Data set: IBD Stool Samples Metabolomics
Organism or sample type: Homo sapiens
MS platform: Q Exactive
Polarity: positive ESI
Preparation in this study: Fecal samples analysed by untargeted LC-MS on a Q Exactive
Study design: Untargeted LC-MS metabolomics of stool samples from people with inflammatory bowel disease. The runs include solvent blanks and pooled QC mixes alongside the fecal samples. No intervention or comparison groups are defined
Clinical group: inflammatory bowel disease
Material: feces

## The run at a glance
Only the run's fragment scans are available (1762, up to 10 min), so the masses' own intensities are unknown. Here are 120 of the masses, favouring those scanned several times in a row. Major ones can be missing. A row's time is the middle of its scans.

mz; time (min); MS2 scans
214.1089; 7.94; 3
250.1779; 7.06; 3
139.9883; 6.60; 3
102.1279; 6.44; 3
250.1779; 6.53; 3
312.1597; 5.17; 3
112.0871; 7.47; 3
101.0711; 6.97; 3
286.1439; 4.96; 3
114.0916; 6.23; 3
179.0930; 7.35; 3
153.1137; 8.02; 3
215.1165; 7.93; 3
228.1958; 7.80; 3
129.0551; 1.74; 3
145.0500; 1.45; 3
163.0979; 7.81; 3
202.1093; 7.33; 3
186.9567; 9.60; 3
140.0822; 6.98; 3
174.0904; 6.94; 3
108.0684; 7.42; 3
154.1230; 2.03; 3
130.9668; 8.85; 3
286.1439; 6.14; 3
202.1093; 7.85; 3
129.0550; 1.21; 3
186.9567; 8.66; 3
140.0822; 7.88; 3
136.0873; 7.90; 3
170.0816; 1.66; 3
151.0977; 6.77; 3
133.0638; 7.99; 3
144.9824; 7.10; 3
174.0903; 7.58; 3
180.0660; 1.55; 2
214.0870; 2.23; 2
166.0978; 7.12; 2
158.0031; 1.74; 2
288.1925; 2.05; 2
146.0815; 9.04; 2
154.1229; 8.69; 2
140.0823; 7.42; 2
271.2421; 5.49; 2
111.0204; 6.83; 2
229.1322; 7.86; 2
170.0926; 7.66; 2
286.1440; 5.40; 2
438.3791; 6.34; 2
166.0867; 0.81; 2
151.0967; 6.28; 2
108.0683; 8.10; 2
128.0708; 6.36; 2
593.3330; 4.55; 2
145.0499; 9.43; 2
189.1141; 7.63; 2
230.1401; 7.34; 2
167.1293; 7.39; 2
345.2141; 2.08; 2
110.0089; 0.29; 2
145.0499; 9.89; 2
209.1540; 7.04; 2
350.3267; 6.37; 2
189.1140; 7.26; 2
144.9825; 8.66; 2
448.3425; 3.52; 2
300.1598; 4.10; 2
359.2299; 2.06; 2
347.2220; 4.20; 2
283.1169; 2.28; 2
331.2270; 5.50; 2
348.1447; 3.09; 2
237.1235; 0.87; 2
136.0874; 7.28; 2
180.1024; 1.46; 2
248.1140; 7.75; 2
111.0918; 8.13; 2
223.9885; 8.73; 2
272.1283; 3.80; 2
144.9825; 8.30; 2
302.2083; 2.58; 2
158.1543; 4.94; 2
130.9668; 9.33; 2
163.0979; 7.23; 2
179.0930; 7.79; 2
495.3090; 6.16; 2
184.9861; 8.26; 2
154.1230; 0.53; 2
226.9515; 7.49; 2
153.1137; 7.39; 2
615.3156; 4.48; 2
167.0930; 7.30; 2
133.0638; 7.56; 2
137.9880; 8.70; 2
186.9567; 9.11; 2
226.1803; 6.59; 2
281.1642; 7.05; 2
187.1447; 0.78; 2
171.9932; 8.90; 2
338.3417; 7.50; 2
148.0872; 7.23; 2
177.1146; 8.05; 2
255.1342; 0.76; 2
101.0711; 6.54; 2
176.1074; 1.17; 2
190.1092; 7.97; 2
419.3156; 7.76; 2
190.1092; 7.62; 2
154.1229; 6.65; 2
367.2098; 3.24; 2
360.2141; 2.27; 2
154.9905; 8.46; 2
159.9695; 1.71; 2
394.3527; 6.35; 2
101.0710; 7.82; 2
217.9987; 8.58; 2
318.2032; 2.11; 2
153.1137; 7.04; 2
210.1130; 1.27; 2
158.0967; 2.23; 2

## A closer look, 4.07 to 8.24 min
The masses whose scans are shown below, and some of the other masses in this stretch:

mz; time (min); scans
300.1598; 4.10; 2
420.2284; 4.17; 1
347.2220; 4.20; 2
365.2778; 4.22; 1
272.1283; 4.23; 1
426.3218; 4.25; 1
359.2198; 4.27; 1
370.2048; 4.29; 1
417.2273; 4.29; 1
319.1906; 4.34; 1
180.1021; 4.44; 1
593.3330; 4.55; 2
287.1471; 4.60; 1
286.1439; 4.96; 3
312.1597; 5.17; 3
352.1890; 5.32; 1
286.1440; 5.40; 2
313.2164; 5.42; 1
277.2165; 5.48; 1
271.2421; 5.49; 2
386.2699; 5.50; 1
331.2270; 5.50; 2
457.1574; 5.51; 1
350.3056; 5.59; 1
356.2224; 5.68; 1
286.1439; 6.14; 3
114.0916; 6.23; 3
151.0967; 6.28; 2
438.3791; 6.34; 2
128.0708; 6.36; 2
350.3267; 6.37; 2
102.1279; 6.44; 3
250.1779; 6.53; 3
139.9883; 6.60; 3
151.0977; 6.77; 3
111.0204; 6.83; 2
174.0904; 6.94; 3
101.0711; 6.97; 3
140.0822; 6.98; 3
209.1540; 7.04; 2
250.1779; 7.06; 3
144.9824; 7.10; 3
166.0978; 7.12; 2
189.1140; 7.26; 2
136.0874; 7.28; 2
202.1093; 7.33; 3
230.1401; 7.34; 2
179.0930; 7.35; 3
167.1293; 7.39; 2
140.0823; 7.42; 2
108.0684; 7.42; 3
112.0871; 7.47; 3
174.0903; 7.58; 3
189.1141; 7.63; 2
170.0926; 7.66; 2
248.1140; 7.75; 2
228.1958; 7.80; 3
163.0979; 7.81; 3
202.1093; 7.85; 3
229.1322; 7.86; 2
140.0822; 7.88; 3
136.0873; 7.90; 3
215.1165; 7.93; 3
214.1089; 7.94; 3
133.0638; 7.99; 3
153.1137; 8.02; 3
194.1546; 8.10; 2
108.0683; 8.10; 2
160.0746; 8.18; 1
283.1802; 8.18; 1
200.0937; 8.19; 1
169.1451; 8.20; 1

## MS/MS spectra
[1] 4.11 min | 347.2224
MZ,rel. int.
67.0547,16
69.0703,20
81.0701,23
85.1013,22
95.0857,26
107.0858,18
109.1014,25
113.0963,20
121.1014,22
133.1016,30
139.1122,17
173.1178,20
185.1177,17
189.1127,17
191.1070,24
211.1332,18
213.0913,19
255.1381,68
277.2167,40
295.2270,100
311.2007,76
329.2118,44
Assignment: Composition C21H31O4+; not identified further.
Fragment ions:
67.0547 C5H7+
69.0703 C5H9+
81.0701 C6H9+
85.1013 C6H13+
95.0857 C7H11+
107.0858 C8H11+
109.1014 C8H13+
113.0963 C7H13O+
121.1014 C9H13+
133.1016 C10H13+
139.1122 C9H15O+
173.1178 C9H17O3+
185.1177 C10H17O3+
189.1127 C9H17O4+
191.1070 C12H15O2+
211.1332 C12H19O3+
277.2167 C18H29O2+ (C3H2O2 lost)
311.2007 C21H27O2+ (2 H2O lost)
329.2118 C21H29O3+ (H2O lost)

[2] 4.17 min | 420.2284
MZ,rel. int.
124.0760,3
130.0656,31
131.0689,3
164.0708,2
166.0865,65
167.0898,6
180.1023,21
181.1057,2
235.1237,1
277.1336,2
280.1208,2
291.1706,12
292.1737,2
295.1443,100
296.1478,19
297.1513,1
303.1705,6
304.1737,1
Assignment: Ion formula probably C25H30N3O3+.
Fragment ions:
130.0656 C9H8N+
166.0865 C9H12NO2+
180.1023 C10H14NO2+
291.1706 C16H23N2O3+
295.1443 C18H19N2O2+
303.1705 C17H23N2O3+

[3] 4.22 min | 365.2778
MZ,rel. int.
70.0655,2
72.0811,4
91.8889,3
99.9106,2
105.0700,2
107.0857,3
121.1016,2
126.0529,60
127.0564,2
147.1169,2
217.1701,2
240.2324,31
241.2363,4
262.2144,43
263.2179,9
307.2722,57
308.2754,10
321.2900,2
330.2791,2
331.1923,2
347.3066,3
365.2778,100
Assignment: [M+Na]+ of C19H38N2O3: Lauramidopropyl betaine, CCCCCCCCCCCC(=O)NCCC[N+](C)(C)CC(=O)[O-], or an isomer much like it. Class: Carboxylic acids and derivatives.
Fragment ions:
72.0811 C4H10N+
107.0857 C8H11+
126.0529 C4H9NNaO2+
240.2324 C15H30NO+
262.2144 C15H29NNaO+
307.2722 C17H36N2NaO+ (C2H2O2 lost)
365.2778 C19H38N2NaO3+ precursor

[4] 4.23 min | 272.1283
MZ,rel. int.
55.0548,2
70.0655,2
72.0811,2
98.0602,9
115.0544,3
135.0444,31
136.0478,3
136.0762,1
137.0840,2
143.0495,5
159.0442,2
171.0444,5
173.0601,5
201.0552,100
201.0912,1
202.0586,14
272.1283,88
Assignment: Neutral formula C16H17NO3 ([M+H]+); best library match Piperyline, SMILES O=C(C=CC=Cc1ccc2c(c1)OCO2)N1CCCC1. Belongs to Organoheterocyclic compounds / Benzodioxoles.
Fragment ions:
98.0602 C5H8NO+ (*C(=O)N1CCCC1)
115.0544 C9H7+
135.0444 C8H7O2+
136.0762 C8H10NO+
143.0495 C10H7O+
159.0442 C10H7O2+
171.0444 C11H7O2+
173.0601 C11H9O2+ (*C=CC=Cc1ccc2c(c1)OCO2)
201.0552 C12H9O3+ (*C(=O)C=CC=Cc1ccc2c(c1)OCO2)
272.1283 C16H18NO3+ precursor

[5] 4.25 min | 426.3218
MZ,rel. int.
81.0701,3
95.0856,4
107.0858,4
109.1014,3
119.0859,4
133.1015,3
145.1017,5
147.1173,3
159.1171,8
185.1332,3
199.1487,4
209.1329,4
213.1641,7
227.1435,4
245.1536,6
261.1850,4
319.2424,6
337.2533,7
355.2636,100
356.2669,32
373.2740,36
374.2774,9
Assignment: Neutral formula C24H40O5 ([M+NH4]+); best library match cholic acid, SMILES CC(CCC(=O)O)C1CCC2C3C(O)CC4CC(O)CCC4(C)C3CC(O)C12C. (Lipids and lipid-like molecules > Steroids and steroid derivatives).
Fragment ions:
81.0701 C6H9+
95.0856 C7H11+
107.0858 C8H11+
119.0859 C9H11+
133.1015 C10H13+
145.1017 C11H13+
147.1173 C11H15+
159.1171 C12H15+
185.1332 C14H17+
199.1487 C15H19+
209.1329 C16H17+
213.1641 C16H21+
227.1435 C16H19O+
337.2533 C24H33O+
355.2636 C24H35O2+
373.2740 C24H37O3+ (2 H2O + NH3 lost)

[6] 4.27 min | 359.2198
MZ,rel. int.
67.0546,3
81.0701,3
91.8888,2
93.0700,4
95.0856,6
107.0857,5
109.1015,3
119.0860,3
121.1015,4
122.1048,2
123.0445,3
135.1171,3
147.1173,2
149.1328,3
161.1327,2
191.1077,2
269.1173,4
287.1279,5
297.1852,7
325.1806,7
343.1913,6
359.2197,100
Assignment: Ion formula probably C20H32NaO4+.
Fragment ions:
67.0546 C5H7+
81.0701 C6H9+
93.0700 C7H9+
95.0856 C7H11+
107.0857 C8H11+
109.1015 C8H13+
119.0860 C9H11+
121.1015 C9H13+
123.0445 C7H7O2+
135.1171 C10H15+
147.1173 C11H15+
149.1328 C11H17+
161.1327 C12H17+
191.1077 C12H15O2+
359.2197 C20H32NaO4+ precursor

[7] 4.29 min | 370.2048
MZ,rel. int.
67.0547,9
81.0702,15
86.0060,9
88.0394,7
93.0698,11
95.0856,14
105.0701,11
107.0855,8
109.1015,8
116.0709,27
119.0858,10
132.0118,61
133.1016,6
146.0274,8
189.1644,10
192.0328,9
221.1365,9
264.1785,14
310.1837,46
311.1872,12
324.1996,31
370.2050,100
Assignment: Ion C19H32NO4S+, likely [M+H]+ of C19H31NO4S; structure open. Class: Carboxylic acids and derivatives.
Fragment ions:
67.0547 C5H7+
81.0702 C6H9+
86.0060 C3H4NS+
88.0394 C3H6NO2+
93.0698 C7H9+
95.0856 C7H11+
105.0701 C8H9+
107.0855 C8H11+
109.1015 C8H13+
116.0709 C5H10NO2+
119.0858 C9H11+
132.0118 C4H6NO2S+
133.1016 C10H13+
146.0274 C5H8NO2S+
189.1644 C14H21+
192.0328 C6H10NO4S+
264.1785 C16H26NS+
310.1837 C17H28NO2S+ (C2H4O2 lost)
324.1996 C18H30NO2S+ (CH2O2 lost)
370.2050 C19H32NO4S+ precursor

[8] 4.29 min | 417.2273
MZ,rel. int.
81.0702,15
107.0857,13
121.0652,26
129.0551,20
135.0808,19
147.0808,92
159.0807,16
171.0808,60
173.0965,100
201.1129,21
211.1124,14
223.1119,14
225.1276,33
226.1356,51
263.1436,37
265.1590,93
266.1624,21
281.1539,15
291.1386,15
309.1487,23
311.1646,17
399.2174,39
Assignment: Ion C24H33O6+, likely [M+H]+ of C24H32O6; structure open. Class: Steroids and steroid derivatives.
Ranked candidates for C24H32O6 [M+H]+:
CCCC1OC2CC3C4CCC5=CC(=O)C=CC5(C)C4C(O)CC3(C)C2(C(=O)O)O1: 0.24
Desonide, CC1(C)OC2CC3C4CCC5=CC(=O)C=CC5(C)C4C(O)CC3(C)C2(C(=O)CO)O1: 0.23
CC1(C)OC(C(=O)O)C2(CCC3C4CCC5=CC(=O)C=CC5(C)C4C(O)CC32C)O1: 0.07
COCC(=O)C12OC(C)OC1CC1C3CCC4=CC(=O)C=CC4(C)C3C(O)CC12C: 0.06
CCC1OC2CC3C4CCC5=CC(=O)C=CC5(C)C4C(O)CC3(C)C2(C(=O)CO)O1: 0.05
not listed: 0.35
Fragment ions:
81.0702 C6H9+
107.0857 C8H11+
121.0652 C8H9O+
129.0551 C6H9O3+
135.0808 C9H11O+
147.0808 C10H11O+
159.0807 C11H11O+
171.0808 C12H11O+
173.0965 C12H13O+
201.1129 C10H17O4+
211.1124 C15H15O+
223.1119 C16H15O+
225.1276 C16H17O+
226.1356 C16H18O+•
265.1590 C19H21O+
281.1539 C19H21O2+
311.1646 C20H23O3+
399.2174 C24H31O5+ (H2O lost)

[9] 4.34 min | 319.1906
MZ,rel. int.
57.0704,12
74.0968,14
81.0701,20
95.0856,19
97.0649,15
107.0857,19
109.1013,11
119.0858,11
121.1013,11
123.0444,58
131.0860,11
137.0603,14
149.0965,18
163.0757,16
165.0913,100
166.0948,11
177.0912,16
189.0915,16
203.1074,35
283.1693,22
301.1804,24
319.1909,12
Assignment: Composition C19H27O4+; not identified further.
Fragment ions:
57.0704 C4H9+
81.0701 C6H9+
95.0856 C7H11+
97.0649 C6H9O+
107.0857 C8H11+
109.1013 C8H13+
119.0858 C9H11+
121.1013 C9H13+
123.0444 C7H7O2+
131.0860 C10H11+
137.0603 C8H9O2+
149.0965 C10H13O+
163.0757 C10H11O2+
165.0913 C10H13O2+
177.0912 C11H13O2+
189.0915 C12H13O2+
203.1074 C13H15O2+
283.1693 C19H23O2+ (2 H2O lost)
301.1804 C19H25O3+ (H2O lost)
319.1909 C19H27O4+ precursor

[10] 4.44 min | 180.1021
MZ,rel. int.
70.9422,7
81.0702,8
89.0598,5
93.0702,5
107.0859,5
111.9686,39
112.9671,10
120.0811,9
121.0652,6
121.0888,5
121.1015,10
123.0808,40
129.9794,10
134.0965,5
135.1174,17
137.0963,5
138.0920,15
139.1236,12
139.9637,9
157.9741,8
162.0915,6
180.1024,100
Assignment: Composition C10H14NO2+; not identified further.
Fragment ions:
81.0702 C6H9+ (C4H5NO2 lost)
93.0702 C7H9+ (C3H5NO2 lost)
107.0859 C8H11+ (C2H3NO2 lost)
120.0811 C8H10N+ (C2H4O2 lost)
121.0652 C8H9O+ (C2H5NO lost)
121.0888 C8H11N+•
121.1015 C9H13+ (CHNO2 lost)
123.0808 C8H11O+ (C2H3NO lost)
134.0965 C9H12N+ (CH2O2 lost)
137.0963 C9H13O+ (HNCO lost)
138.0920 C8H12NO+ (C2H2O lost)
162.0915 C10H12NO+ (H2O lost)
180.1024 C10H14NO2+ precursor

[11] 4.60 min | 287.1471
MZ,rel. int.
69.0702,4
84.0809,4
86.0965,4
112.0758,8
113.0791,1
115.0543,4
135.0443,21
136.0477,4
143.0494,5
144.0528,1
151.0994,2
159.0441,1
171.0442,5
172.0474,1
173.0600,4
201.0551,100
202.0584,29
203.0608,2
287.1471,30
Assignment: Composition C17H20NO3+; not identified further. Class: Benzodioxoles. What was isolated is the M+1 isotope of that ion.

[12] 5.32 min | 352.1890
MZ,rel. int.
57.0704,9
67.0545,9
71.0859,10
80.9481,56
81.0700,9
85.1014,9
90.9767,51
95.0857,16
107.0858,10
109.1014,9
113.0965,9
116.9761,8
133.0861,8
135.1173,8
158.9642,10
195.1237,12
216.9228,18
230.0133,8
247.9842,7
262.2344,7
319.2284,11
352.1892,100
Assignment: Composition C20H27NNaO3+; not identified further. This ion alone may not settle the call.

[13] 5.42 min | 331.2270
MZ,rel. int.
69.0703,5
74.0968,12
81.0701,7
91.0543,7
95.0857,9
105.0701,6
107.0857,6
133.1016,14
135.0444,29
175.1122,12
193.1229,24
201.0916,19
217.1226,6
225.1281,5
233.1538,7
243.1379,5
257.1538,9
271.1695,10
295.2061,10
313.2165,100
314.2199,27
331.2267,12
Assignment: Tentatively 11-Hydroxy-THC, CCCCCc1cc(O)c2c(c1)OC(C)(C)C1CCC(CO)=CC21 or a related isomer (C21H30O3, [M+H]+).
Ranked candidates for C21H30O3 [M+H]+:
11-Hydroxy-THC, CCCCCc1cc(O)c2c(c1)OC(C)(C)C1CCC(CO)=CC21: 0.37
7-Hydroxycannabidiol, C=C(C)C1CCC(CO)=CC1c1c(O)cc(CCCCC)cc1O: 0.18
8-Hydroxy-delta-9-THC, CCCCCc1cc(O)c2c(c1)OC(C)(C)C1CC(O)C(C)=CC21: 0.11
6beta-hydroxycannabidiol, C=C(C)C1CC(O)C(C)=CC1c1c(O)cc(CCCCC)cc1O: 0.09
CCCCCc1cc(O)c2c(c1)OC(C)(C)C1CC=C(C)C(O)C21: 0.04
not listed: 0.21
Fragment ions:
69.0703 C5H9+
81.0701 C6H9+
91.0543 C7H7+
95.0857 C7H11+
105.0701 C8H9+
107.0857 C8H11+
133.1016 C10H13+
135.0444 C8H7O2+
175.1122 C12H15O+
193.1229 C12H17O2+
201.0916 C13H13O2+
217.1226 C14H17O2+
233.1538 C15H21O2+ (C6H10O lost)
243.1379 C16H19O2+ (C5H12O lost)
257.1538 C17H21O2+ (C4H10O lost)
271.1695 C18H23O2+ (C3H8O lost)
295.2061 C21H27O+ (2 H2O lost)
313.2165 C21H29O2+ (H2O lost)
331.2267 C21H31O3+ precursor

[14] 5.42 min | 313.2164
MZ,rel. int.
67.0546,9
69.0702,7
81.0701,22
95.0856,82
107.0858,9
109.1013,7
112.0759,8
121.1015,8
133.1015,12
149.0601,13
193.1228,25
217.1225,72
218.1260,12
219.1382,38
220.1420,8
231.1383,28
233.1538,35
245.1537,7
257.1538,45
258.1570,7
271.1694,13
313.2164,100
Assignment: Appears at about the same time as scan 13, and together they fit one molecule, C21H30O3, as [M+H]+ there and [M+H-H2O]+ here. So this ion is probably C21H29O2+.
Fragment ions:
67.0546 C5H7+
69.0702 C5H9+
81.0701 C6H9+
95.0856 C7H11+
107.0858 C8H11+
109.1013 C8H13+
121.1015 C9H13+
133.1015 C10H13+
149.0601 C9H9O2+
193.1228 C12H17O2+
217.1225 C14H17O2+ (C7H12 lost)
219.1382 C14H19O2+ (C7H10 lost)
231.1383 C15H19O2+ (C6H10 lost)
233.1538 C15H21O2+ (C6H8 lost)
245.1537 C16H21O2+ (C5H8 lost)
257.1538 C17H21O2+ (C4H8 lost)
271.1694 C18H23O2+ (C3H6 lost)
313.2164 C21H29O2+ precursor

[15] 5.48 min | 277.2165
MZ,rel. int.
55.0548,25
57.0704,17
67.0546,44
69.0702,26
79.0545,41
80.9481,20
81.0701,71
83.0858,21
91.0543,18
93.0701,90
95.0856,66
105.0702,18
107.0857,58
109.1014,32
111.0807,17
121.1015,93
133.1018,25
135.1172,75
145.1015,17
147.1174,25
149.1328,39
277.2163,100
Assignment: Composition C18H29O2+; not identified further.
Fragment ions:
55.0548 C4H7+
57.0704 C4H9+
67.0546 C5H7+
69.0702 C5H9+
79.0545 C6H7+
81.0701 C6H9+
83.0858 C6H11+
91.0543 C7H7+
93.0701 C7H9+
95.0856 C7H11+
105.0702 C8H9+
107.0857 C8H11+
109.1014 C8H13+
111.0807 C7H11O+
121.1015 C9H13+
133.1018 C10H13+
135.1172 C10H15+
145.1015 C11H13+
147.1174 C11H15+
149.1328 C11H17+
277.2163 C18H29O2+ precursor

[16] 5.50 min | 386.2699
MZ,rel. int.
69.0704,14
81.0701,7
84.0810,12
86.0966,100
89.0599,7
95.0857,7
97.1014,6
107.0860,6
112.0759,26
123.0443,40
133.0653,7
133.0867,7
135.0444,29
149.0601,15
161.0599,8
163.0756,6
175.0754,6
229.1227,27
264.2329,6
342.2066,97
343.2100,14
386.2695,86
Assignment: Ion C24H36NO3+, likely [M+H]+ of C24H35NO3; structure open.
Ranked candidates for C24H35NO3 [M+H]+:
O=C(C=CCCCCCCCCC=Cc1ccc(O)c(O)c1)N1CCCCC1 (in silico): 0.07
O=C(CCCCCCCCCC=Cc1ccc2c(c1)OCO2)N1CCCCC1 (in silico): 0.05
not listed: 0.88
Fragment ions:
69.0704 C5H9+
81.0701 C6H9+
84.0810 C5H10N+
86.0966 C5H12N+
95.0857 C7H11+
97.1014 C7H13+
107.0860 C8H11+
112.0759 C6H10NO+
123.0443 C7H7O2+
133.0653 C9H9O+
135.0444 C8H7O2+
149.0601 C9H9O2+
161.0599 C10H9O2+
163.0756 C10H11O2+
175.0754 C11H11O2+
229.1227 C15H17O2+
264.2329 C17H30NO+
342.2066 C21H28NO3+ (C3H8 lost)
386.2695 C24H36NO3+ precursor

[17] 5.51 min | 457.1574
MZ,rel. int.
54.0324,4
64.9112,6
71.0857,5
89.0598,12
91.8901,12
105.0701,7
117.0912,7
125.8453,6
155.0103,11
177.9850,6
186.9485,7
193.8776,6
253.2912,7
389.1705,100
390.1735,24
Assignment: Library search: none. No formula scored well. Low-mass fragments fit 117.0912 C6H13O2+, 105.0701 C8H9+, 89.0598 C4H9O2+, 71.0857 C5H11+.

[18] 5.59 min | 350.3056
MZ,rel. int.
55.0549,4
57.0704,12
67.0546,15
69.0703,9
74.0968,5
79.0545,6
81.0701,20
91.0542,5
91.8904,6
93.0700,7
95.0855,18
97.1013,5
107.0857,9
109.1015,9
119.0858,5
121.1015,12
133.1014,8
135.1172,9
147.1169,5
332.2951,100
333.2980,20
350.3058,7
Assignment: Composition C22H40NO2+; not identified further.
Fragment ions:
55.0549 C4H7+
57.0704 C4H9+
67.0546 C5H7+
69.0703 C5H9+
74.0968 C4H12N+
79.0545 C6H7+
81.0701 C6H9+
91.0542 C7H7+
93.0700 C7H9+
95.0855 C7H11+
97.1013 C7H13+
107.0857 C8H11+
109.1015 C8H13+
119.0858 C9H11+
121.1015 C9H13+
133.1014 C10H13+
135.1172 C10H15+
147.1169 C11H15+
332.2951 C22H38NO+ (H2O lost)
350.3058 C22H40NO2+ precursor

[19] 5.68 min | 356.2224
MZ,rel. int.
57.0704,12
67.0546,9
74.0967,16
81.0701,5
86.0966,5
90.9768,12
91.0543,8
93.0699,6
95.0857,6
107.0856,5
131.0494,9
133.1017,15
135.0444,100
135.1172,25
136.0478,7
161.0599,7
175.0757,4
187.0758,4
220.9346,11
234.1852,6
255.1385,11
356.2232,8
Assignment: Composition C22H30NO3+; not identified further. Class: Benzodioxoles.
Fragment ions:
57.0704 C4H9+
67.0546 C5H7+
74.0967 C4H12N+
81.0701 C6H9+
86.0966 C5H12N+
91.0543 C7H7+
93.0699 C7H9+
95.0857 C7H11+
107.0856 C8H11+
131.0494 C9H7O+
133.1017 C10H13+
135.0444 C8H7O2+
135.1172 C10H15+
161.0599 C10H9O2+
175.0757 C11H11O2+
187.0758 C12H11O2+
234.1852 C15H24NO+
255.1385 C17H19O2+
356.2232 C22H30NO3+ precursor

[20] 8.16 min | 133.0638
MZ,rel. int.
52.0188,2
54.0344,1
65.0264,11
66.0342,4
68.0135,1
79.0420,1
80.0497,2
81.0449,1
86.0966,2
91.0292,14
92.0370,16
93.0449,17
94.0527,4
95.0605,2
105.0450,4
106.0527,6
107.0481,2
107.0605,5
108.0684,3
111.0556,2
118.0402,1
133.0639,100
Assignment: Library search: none. No formula scored well. Precursor loses HCN to 106.0527. Low-mass fragments fit 118.0402 C6H4N3+, 105.0450 C6H5N2+, 93.0449 C5H5N2+, 91.0292 C5H3N2+, 86.0966 C5H12N+, 66.0342 C4H4N+.

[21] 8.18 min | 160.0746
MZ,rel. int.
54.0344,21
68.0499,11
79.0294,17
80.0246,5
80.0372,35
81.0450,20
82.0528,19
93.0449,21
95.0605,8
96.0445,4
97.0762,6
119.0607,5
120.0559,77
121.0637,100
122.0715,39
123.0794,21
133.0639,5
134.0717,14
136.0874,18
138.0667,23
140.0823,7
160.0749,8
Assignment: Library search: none. No formula scored well. Low-mass fragments fit 120.0559 C6H6N3+, 97.0762 C5H9N2+, 93.0449 C5H5N2+, 68.0499 C4H6N+, 54.0344 C3H4N+.

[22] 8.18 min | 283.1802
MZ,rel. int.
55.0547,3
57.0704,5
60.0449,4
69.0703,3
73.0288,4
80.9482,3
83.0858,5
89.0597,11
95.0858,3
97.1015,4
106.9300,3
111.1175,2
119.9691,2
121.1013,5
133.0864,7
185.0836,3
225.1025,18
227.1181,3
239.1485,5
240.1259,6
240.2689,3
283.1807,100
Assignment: Ion formula probably C18H23N2O+. This scan alone may not settle the call.
Fragment ions:
55.0547 C4H7+
57.0704 C4H9+
60.0449 C2H6NO+
69.0703 C5H9+
83.0858 C6H11+
95.0858 C7H11+
97.1015 C7H13+
111.1175 C8H15+
121.1013 C9H13+
185.0836 C12H11NO+•
225.1025 C14H13N2O+ (C4H10 lost)
227.1181 C14H15N2O+ (C4H8 lost)
240.1259 C15H16N2O+•
283.1807 C18H23N2O+ precursor

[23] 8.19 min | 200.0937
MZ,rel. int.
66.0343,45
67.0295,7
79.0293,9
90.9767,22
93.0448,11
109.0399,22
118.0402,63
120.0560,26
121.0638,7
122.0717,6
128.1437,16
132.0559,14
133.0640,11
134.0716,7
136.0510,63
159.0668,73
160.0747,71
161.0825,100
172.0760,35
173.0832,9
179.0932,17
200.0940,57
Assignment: Ion formula probably C10H10N5+. This spectrum alone may not be enough to confirm it.
Fragment ions:
66.0343 C4H4N+
67.0295 C3H3N2+
79.0293 C4H3N2+
93.0448 C5H5N2+
118.0402 C6H4N3+ (C4H6N2 lost)
120.0560 C6H6N3+ (C4H4N2 lost)
122.0717 C6H8N3+ (C4H2N2 lost)
132.0559 C7H6N3+ (C3H4N2 lost)
133.0640 C7H7N3+•
134.0716 C7H8N3+ (C3H2N2 lost)
159.0668 C8H7N4+ (C2H3N lost)
160.0747 C8H8N4+•
161.0825 C8H9N4+ (C2HN lost)
173.0832 C9H9N4+ (HCN lost)
200.0940 C10H10N5+ precursor

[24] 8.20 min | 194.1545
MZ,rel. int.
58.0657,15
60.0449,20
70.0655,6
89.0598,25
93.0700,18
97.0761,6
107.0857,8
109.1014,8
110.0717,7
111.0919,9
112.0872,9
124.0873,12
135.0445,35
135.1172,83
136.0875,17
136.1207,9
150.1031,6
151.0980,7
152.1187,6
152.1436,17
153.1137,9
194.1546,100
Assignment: Ion C12H20NO+, likely [M+H]+ of C12H19NO; structure open. This scan alone may not settle the call.
Fragment ions:
58.0657 C3H8N+
60.0449 C2H6NO+
70.0655 C4H8N+
93.0700 C7H9+
107.0857 C8H11+ (C4H9NO lost)
109.1014 C8H13+ (C4H7NO lost)
135.1172 C10H15+ (C2H5NO lost)
152.1436 C10H18N+ (C2H2O lost)
194.1546 C12H20NO+ precursor

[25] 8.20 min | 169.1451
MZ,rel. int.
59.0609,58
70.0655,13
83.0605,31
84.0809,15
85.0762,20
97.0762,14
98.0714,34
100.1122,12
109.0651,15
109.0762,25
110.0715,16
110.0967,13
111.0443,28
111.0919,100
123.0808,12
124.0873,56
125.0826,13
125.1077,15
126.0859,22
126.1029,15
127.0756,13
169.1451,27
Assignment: Ion C8H17N4+, likely [M+H]+ of C8H16N4; structure open.
Fragment ions:
59.0609 C2H7N2+
70.0655 C4H8N+ (C4H9N3 lost)
83.0605 C4H7N2+ (C4H10N2 lost)
84.0809 C5H10N+ (C3H7N3 lost)
85.0762 C4H9N2+ (C4H8N2 lost)
97.0762 C5H9N2+ (C3H8N2 lost)
98.0714 C4H8N3+ (C4H9N lost)
100.1122 C6H14N+ (C2H3N3 lost)
109.0762 C6H9N2+ (C2H8N2 lost)
110.0715 C5H8N3+ (C3H9N lost)
110.0967 C7H12N+ (CH5N3 lost)
111.0919 C6H11N2+ (C2H6N2 lost)
124.0873 C6H10N3+ (C2H7N lost)
125.0826 C5H9N4+ (C3H8 lost)
125.1077 C7H13N2+ (CH4N2 lost)
126.1029 C6H12N3+ (C2H5N lost)
169.1451 C8H17N4+ precursor

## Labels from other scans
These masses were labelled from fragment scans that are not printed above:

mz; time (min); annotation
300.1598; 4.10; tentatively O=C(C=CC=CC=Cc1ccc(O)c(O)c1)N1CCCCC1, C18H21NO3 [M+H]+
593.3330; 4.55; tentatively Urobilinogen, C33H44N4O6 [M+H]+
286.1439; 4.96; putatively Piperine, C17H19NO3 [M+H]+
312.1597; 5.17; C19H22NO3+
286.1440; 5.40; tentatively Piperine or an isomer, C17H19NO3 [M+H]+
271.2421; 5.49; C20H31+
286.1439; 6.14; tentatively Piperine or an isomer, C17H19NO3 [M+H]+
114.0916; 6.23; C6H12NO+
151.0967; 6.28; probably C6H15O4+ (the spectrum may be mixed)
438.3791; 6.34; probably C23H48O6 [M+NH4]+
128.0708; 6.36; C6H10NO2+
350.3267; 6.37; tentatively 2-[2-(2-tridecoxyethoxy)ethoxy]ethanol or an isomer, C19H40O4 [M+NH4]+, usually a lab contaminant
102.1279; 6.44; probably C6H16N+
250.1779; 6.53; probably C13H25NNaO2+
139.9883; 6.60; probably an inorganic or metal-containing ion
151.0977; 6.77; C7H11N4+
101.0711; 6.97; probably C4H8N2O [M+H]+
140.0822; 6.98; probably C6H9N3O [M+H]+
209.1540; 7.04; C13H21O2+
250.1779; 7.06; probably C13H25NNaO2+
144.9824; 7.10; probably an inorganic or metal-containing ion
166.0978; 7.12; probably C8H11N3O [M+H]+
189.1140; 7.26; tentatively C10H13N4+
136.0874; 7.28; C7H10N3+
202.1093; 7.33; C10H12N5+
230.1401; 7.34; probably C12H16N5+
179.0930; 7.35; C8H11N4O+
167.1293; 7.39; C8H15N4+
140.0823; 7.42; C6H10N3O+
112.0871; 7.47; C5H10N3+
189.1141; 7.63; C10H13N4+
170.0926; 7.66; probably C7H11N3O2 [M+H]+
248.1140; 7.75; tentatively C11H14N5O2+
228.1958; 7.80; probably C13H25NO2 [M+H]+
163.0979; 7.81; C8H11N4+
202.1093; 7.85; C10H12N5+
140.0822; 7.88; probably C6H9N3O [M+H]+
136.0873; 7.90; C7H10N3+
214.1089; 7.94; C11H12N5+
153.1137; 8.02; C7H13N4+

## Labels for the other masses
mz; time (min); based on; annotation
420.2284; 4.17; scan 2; tentatively C25H30N3O3+
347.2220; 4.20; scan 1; C21H31O4+
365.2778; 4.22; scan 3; Lauramidopropyl betaine or an isomer, C19H38N2O3 [M+Na]+, usually a lab contaminant
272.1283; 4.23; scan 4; putatively Piperyline, C16H17NO3 [M+H]+
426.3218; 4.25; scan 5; putatively cholic acid, C24H40O5 [M+NH4]+
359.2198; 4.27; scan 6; tentatively C20H32NaO4+
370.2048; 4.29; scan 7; probably C19H31NO4S [M+H]+
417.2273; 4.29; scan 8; probably C24H32O6 [M+H]+
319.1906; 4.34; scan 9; C19H27O4+
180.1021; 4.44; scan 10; C10H14NO2+
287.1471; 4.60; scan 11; perhaps an isotope peak of C17H20NO3+
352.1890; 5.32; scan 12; probably C20H27NNaO3+
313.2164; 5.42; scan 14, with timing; probably [M+H-H2O]+ of the molecule that gives 331.2270 (tentatively 11-Hydroxy-THC or an isomer)
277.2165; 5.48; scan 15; C18H29O2+
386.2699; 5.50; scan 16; probably C24H35NO3 [M+H]+
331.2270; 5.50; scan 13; tentatively 11-Hydroxy-THC or an isomer, C21H30O3 [M+H]+
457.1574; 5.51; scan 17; unknown
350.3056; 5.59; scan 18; C22H40NO2+
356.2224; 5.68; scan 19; C22H30NO3+
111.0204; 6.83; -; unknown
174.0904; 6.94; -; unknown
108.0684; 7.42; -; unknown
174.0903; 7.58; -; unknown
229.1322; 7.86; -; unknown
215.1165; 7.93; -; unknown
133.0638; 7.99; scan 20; unknown
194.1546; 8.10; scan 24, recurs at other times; probably C12H19NO [M+H]+ (perhaps background, or a peak's tail)
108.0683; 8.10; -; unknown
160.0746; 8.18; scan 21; unknown
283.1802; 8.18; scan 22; tentatively C18H23N2O+
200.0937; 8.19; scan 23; tentatively C10H10N5+
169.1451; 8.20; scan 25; probably C8H16N4 [M+H]+

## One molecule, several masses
- At 5.50 min, 2 masses probably come from one molecule, tentatively 11-Hydroxy-THC or an isomer (C21H30O3): 331.2270 [M+H]+ and 313.2164 [M+H-H2O]+.